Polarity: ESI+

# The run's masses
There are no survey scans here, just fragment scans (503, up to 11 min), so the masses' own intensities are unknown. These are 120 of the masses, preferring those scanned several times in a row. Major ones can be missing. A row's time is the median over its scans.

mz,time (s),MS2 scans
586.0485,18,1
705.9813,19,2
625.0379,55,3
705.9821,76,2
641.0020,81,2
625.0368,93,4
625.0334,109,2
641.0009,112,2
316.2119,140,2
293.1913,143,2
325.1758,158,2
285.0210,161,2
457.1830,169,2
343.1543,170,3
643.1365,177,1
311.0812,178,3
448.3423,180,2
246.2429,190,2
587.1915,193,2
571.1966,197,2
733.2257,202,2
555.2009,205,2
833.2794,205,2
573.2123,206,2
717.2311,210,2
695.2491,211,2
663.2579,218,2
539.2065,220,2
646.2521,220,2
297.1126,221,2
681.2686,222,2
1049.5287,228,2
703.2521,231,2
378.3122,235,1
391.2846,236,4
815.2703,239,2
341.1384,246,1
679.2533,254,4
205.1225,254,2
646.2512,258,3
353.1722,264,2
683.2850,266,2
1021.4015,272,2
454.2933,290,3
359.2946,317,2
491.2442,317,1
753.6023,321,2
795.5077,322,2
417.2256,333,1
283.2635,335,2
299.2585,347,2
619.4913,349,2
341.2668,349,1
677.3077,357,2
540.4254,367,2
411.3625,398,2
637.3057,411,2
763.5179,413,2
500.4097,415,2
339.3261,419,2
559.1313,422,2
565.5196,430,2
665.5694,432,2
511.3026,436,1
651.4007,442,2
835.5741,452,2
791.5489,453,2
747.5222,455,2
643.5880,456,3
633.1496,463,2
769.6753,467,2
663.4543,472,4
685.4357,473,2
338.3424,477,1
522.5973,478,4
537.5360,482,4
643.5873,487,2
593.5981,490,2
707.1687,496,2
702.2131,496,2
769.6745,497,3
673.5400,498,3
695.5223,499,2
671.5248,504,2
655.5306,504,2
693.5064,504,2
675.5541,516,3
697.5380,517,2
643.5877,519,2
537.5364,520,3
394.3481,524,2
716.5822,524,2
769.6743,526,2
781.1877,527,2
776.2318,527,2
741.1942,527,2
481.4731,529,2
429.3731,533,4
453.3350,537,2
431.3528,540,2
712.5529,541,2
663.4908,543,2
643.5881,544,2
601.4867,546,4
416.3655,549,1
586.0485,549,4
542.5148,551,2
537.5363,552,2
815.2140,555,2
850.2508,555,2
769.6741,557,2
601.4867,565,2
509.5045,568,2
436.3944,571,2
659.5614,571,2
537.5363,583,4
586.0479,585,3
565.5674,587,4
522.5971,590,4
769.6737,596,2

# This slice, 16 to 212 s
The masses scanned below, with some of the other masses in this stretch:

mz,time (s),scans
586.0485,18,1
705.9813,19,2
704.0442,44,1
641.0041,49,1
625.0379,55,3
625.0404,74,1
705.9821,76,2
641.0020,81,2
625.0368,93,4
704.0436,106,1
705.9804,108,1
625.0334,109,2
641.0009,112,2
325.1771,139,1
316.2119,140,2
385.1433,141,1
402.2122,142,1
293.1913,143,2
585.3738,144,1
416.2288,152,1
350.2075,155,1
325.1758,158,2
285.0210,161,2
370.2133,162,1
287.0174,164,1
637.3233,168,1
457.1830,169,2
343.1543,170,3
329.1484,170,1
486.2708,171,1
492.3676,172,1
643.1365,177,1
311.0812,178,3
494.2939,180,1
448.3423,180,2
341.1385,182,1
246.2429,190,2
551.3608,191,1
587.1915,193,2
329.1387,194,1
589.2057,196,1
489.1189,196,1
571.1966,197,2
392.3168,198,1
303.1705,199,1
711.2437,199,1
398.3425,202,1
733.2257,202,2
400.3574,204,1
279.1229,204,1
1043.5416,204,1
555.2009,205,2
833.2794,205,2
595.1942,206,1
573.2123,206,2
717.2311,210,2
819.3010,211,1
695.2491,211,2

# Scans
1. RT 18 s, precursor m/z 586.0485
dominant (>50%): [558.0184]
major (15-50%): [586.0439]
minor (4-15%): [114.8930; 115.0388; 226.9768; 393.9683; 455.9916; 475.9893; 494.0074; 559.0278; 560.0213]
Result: Losses from the precursor: C2H4 to 558.0184. Fragments with one fitting formula: 115.0388 C5H7O3+.

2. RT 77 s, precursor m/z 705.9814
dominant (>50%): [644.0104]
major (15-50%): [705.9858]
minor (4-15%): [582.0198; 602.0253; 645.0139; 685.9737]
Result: Not annotated.

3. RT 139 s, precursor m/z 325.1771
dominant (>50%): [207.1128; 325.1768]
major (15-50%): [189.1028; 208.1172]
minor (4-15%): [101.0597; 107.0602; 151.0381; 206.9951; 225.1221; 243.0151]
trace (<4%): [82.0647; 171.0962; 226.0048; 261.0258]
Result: Fragments with one fitting formula: 107.0602 C6H7N2+, 101.0597 C5H9O2+.

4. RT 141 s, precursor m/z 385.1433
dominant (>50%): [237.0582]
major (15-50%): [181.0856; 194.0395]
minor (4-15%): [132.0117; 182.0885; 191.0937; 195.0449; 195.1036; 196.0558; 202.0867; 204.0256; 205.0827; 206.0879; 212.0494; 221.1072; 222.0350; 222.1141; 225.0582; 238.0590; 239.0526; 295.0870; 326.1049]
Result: Tentative composition C17H25N2O6S+. (p = 0.72).
Assigned peaks:
- 239.0526 C15H11OS+
- 237.0582 C12H13O3S+
- 225.0582 C11H13O3S+
- 221.1072 C15H13N2+
- 205.0827 C7H13N2O5+
- 202.0867 C12H12NO2+
- 196.0558 C10H12O2S+•
- 195.0449 C13H7O2+
- 194.0395 C10H10O2S+•
- 181.0856 C10H13O3+
- 132.0117 C4H6NO2S+

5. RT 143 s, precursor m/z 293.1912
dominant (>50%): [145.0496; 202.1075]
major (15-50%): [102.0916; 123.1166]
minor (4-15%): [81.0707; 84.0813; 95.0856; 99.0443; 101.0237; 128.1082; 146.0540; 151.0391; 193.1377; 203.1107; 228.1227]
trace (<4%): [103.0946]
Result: Fragments with one fitting formula: 123.1166 C9H15+, 102.0916 C5H12NO+, 95.0856 C7H11+, 84.0813 C5H10N+.

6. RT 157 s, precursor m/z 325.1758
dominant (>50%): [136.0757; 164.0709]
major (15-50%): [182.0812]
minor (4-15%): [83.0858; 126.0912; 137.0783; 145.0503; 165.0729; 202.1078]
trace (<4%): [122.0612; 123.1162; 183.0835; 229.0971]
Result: Tentative composition C16H25N2O5+. This scan alone may not settle the call. (p = 0.69).
Assigned peaks:
- 202.1078 C9H16NO4+
- 182.0812 C9H12NO3+
- 164.0709 C9H10NO2+
- 145.0503 C6H9O4+
- 136.0757 C8H10NO+
- 126.0912 C7H12NO+
- 83.0858 C6H11+

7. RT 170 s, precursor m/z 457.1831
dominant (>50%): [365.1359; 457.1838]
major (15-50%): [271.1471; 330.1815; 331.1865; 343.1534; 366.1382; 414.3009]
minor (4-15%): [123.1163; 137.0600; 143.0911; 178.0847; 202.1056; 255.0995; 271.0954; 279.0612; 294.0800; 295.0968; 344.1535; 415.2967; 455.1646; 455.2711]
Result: Tentative composition C23H30NaO8+. (p = 0.55).
Assigned peaks:
- 457.1838 C23H30NaO8+ (precursor)
- 365.1359 C20H22NaO5+
- 343.1534 C20H23O5+
- 330.1815 C18H27NaO4+•
- 271.0954 C14H16NaO4+
- 255.0995 C14H16NaO3+
- 137.0600 C8H9O2+
- 123.1163 C9H15+

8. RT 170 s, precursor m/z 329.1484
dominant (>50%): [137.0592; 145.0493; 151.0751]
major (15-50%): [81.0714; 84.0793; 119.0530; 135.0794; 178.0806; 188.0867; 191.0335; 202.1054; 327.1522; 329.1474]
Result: Likely formula C16H22N2O4 ([M+Na]+, ion C16H22N2NaO4+). This ion alone may not settle the call. (p = 0.75).
Assigned peaks:
- 329.1474 C16H22N2NaO4+ (precursor)
- 202.1054 C7H17NNaO4+
- 191.0335 C10H7O4+
- 151.0751 C9H11O2+
- 145.0493 C6H9O4+
- 137.0592 C8H9O2+

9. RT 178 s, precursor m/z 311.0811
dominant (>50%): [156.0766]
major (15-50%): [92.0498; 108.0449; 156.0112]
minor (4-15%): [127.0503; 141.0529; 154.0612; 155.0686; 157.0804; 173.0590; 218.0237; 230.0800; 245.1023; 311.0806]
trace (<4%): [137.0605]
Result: Likely Sulfadimethoxine, COc1cc(NS(=O)(=O)c2ccc(N)cc2)nc(OC)n1 (C12H14N4O4S, [M+H]+). (p = 0.79). Likely class: Benzene and substituted derivatives.
Structure candidates for C12H14N4O4S [M+H]+, most likely first:
- Sulfadimethoxine, COc1cc(NS(=O)(=O)c2ccc(N)cc2)nc(OC)n1 79%
- sulphamoprine, COc1cc(OC)nc(NS(=O)(=O)c2ccc(N)cc2)n1 9%
- Sulfadoxine, COc1ncnc(NS(=O)(=O)c2ccc(N)cc2)c1OC 5%
- none of these 7%
Assigned peaks:
- 311.0806 C12H15N4O4S+ (precursor)
- 218.0237 C6H8N3O4S+
- 156.0766 C6H10N3O2+
- 156.0112 C6H6NO2S+
- 154.0612 C6H8N3O2+
- 127.0503 C5H7N2O2+
- 108.0449 C6H6NO+
- 92.0498 C6H6N+

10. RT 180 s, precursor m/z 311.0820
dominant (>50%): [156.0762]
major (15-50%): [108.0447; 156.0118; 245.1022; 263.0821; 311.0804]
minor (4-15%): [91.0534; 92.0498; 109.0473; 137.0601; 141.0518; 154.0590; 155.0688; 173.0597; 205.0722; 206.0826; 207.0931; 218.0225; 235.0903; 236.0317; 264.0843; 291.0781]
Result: Likely Sulfadimethoxine, COc1cc(NS(=O)(=O)c2ccc(N)cc2)nc(OC)n1 (C12H14N4O4S, [M+H]+). (p = 0.71). Likely class: Benzene and substituted derivatives.
Structure candidates for C12H14N4O4S [M+H]+, most likely first:
- Sulfadimethoxine, COc1cc(NS(=O)(=O)c2ccc(N)cc2)nc(OC)n1 71%
- sulphamoprine, COc1cc(OC)nc(NS(=O)(=O)c2ccc(N)cc2)n1 11%
- Sulfadoxine, COc1ncnc(NS(=O)(=O)c2ccc(N)cc2)c1OC 9%
- none of these 9%
Assigned peaks:
- 311.0804 C12H15N4O4S+ (precursor)
- 218.0225 C6H8N3O4S+
- 205.0722 C9H9N4O2+
- 156.0762 C6H10N3O2+
- 156.0118 C6H6NO2S+
- 137.0601 C8H9O2+
- 108.0447 C6H6NO+
- 92.0498 C6H6N+
- 91.0534 C7H7+

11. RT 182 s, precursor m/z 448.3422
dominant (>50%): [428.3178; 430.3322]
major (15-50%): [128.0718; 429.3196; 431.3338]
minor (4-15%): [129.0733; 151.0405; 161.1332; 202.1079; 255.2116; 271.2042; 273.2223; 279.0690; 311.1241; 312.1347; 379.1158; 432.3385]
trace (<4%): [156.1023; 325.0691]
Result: Composition C27H46NO4+; not identified further.

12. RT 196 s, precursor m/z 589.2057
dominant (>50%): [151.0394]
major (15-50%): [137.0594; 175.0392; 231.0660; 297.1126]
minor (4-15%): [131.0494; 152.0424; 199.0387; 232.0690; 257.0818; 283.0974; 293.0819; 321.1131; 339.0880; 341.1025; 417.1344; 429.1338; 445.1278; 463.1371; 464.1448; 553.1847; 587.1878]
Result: Formula candidates: C31H34NaO10+ 0.27.

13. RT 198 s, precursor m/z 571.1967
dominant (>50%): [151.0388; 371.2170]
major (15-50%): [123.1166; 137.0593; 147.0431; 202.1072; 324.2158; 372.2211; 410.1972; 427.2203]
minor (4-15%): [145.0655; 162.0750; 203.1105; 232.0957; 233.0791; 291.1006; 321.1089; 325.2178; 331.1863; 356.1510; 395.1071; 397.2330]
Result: Fragments with one fitting formula: 151.0388 C8H7O3+, 123.1166 C9H15+.

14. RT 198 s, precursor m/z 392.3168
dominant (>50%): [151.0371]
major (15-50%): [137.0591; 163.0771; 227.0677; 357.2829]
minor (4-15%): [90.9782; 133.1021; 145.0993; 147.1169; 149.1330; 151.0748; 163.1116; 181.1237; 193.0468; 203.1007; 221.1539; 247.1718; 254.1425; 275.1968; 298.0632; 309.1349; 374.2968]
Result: Composition C24H42NO3+; not identified further. This scan alone may not settle the call. Some main peaks are unassigned, so the spectrum may be mixed.

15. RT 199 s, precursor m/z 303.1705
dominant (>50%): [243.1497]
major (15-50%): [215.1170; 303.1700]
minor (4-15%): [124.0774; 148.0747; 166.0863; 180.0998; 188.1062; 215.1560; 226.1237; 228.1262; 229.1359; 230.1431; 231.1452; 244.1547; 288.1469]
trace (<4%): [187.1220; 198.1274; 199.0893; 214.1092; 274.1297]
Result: [M+H]+ of C17H22N2O3; a weak lead is CCC1=C(C)C(=O)NC1=Cc1[nH]c(C)c(CCC(=O)O)c1C or something close to it. (p = 0.51). Likely class: Tetrapyrroles and derivatives. This scan alone may not settle the call.
Structure candidates for C17H22N2O3 [M+H]+, most likely first:
- CCC1=C(C)C(=O)NC1=Cc1[nH]c(C)c(CCC(=O)O)c1C 26%
- CCC1=C(CC)C(=Cc2[nH]cc(CCC(=O)O)c2C)NC1=O 4%
- CCC1=C(C)C(=O)NC1=Cc1cc(C)c(CCCC(=O)O)[nH]1 4%
- none of these 66%
Assigned peaks:
- 303.1700 C17H23N2O3+ (precursor)
- 243.1497 C15H19N2O+
- 228.1262 C14H16N2O+•
- 226.1237 C15H16NO+
- 166.0863 C9H12NO2+

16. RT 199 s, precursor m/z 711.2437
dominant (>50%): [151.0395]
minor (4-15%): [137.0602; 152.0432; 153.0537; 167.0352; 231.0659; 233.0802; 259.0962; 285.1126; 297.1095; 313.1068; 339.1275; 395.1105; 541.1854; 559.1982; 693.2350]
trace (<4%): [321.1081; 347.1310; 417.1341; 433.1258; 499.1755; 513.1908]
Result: Tentative composition C40H39O12+. (p = 0.82).
Assigned peaks:
- 693.2350 C40H37O11+
- 559.1982 C32H31O9+
- 541.1854 C32H29O8+
- 313.1068 C18H17O5+
- 285.1126 C17H17O4+
- 259.0962 C15H15O4+
- 233.0802 C13H13O4+
- 231.0659 C13H11O4+
- 151.0395 C8H7O3+
- 137.0602 C8H9O2+

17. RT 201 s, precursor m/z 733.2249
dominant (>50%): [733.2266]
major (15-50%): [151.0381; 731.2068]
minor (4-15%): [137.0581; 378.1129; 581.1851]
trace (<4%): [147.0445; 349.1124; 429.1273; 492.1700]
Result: Tentative composition C40H38NaO12+. This ion alone may not settle the call.

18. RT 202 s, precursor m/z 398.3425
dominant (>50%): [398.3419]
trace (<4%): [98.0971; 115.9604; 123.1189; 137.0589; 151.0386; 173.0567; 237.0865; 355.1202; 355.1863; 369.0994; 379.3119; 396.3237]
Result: Composition C27H44NO+; not identified further. This scan alone may not settle the call.

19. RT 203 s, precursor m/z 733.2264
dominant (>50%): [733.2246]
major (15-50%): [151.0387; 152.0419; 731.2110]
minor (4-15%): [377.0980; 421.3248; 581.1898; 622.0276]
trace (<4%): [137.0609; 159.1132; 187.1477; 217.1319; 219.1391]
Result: Tentative composition C40H38NaO12+. This ion alone may not settle the call.

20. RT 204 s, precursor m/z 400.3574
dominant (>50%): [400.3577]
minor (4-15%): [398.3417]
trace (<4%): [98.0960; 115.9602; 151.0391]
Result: Tentative composition C27H46NO+.

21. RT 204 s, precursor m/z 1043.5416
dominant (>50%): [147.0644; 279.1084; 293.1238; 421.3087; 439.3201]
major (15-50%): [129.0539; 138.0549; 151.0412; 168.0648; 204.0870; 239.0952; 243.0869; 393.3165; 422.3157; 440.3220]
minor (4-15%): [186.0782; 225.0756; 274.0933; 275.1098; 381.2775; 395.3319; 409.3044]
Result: Fragments with one fitting formula: 138.0549 C7H8NO2+.

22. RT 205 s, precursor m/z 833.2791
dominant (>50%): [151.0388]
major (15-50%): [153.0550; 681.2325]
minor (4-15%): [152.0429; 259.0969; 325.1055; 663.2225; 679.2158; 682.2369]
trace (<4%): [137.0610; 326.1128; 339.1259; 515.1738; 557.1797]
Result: Fragments with one fitting formula: 153.0550 C8H9O3+, 151.0388 C8H7O3+.

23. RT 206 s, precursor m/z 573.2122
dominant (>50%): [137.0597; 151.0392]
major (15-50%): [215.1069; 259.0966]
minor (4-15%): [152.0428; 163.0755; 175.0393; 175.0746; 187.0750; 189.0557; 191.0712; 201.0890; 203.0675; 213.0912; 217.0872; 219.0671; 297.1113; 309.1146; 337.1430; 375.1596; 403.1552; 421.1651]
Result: Tentative composition C33H33O9+. (p = 0.75).
Assigned peaks:
- 421.1651 C25H25O6+
- 403.1552 C25H23O5+
- 375.1596 C24H23O4+
- 337.1430 C21H21O4+
- 259.0966 C15H15O4+
- 217.0872 C13H13O3+
- 215.1069 C14H15O2+
- 213.0912 C14H13O2+
- 191.0712 C11H11O3+
- 189.0557 C11H9O3+
- 187.0750 C12H11O2+
- 175.0393 C10H7O3+
- 163.0755 C10H11O2+
- 151.0392 C8H7O3+
- 137.0597 C8H9O2+

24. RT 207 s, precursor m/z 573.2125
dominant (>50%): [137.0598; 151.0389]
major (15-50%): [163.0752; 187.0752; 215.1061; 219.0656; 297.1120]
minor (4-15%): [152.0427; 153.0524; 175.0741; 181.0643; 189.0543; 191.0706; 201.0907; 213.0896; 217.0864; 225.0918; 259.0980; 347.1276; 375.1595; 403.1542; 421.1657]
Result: Tentative composition C33H33O9+. (p = 0.75).
Assigned peaks:
- 421.1657 C25H25O6+
- 403.1542 C25H23O5+
- 375.1595 C24H23O4+
- 347.1276 C22H19O4+
- 297.1120 C18H17O4+
- 225.0918 C15H13O2+
- 219.0656 C12H11O4+
- 217.0864 C13H13O3+
- 215.1061 C14H15O2+
- 201.0907 C13H13O2+
- 191.0706 C11H11O3+
- 189.0543 C11H9O3+
- 187.0752 C12H11O2+
- 181.0643 C13H9O+
- 163.0752 C10H11O2+
- 151.0389 C8H7O3+
- 137.0598 C8H9O2+

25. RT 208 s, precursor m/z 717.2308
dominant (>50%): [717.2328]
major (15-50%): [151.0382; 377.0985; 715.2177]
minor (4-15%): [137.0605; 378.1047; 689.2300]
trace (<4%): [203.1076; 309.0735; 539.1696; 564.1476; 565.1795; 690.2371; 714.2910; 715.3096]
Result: Composition C40H38NaO11+; not identified further. This ion alone may not settle the call.

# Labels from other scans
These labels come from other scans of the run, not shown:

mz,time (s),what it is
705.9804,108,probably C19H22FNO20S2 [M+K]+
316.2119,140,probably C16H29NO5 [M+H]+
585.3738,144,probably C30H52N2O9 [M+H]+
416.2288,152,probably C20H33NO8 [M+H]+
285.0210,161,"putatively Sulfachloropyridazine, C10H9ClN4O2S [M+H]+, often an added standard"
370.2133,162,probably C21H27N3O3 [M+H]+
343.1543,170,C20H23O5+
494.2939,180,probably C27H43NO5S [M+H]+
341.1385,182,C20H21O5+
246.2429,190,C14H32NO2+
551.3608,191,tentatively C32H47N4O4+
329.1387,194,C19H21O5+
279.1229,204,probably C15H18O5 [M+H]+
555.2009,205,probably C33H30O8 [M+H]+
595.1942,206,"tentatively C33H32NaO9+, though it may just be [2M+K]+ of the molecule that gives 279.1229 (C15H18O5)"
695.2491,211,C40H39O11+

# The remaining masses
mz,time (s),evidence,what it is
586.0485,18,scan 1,unlabelled
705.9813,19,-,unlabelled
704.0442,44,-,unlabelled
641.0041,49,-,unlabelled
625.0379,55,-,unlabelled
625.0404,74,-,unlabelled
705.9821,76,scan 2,unlabelled
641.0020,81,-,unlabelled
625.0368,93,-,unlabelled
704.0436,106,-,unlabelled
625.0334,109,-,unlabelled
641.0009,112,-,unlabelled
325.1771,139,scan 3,unlabelled
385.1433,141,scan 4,tentatively C17H25N2O6S+
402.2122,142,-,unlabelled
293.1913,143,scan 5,unlabelled
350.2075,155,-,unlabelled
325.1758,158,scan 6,tentatively C16H25N2O5+
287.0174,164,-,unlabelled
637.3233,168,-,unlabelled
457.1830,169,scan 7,tentatively C23H30NaO8+
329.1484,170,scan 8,probably C16H22N2O4 [M+Na]+
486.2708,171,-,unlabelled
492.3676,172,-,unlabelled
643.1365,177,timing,"probably [2M+Na]+ of the molecule that gives 311.0812 (likely Sulfadimethoxine), often an added standard"
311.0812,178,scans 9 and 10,"likely Sulfadimethoxine, C12H14N4O4S [M+H]+, often an added standard"
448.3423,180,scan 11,probably C27H46NO4+
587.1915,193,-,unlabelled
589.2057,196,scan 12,unlabelled
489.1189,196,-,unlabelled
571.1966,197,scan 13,unlabelled
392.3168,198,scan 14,probably C24H42NO3+ (the spectrum may be mixed)
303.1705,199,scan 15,"tentatively CCC1=C(C)C(=O)NC1=Cc1[nH]c(C)c(CCC(=O)O)c1C or an isomer, C17H22N2O3 [M+H]+"
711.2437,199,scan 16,tentatively C40H39O12+
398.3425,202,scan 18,probably C27H44NO+
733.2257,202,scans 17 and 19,tentatively C40H38NaO12+
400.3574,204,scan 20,tentatively C27H46NO+
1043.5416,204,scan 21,unlabelled
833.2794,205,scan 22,unlabelled
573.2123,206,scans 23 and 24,tentatively C33H33O9+
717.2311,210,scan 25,probably C40H38NaO11+
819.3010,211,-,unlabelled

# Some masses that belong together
- At 178 s, 2 masses probably come from one molecule, likely Sulfadimethoxine (C12H14N4O4S), often an added standard: 311.0812 [M+H]+ and 643.1365 [2M+Na]+.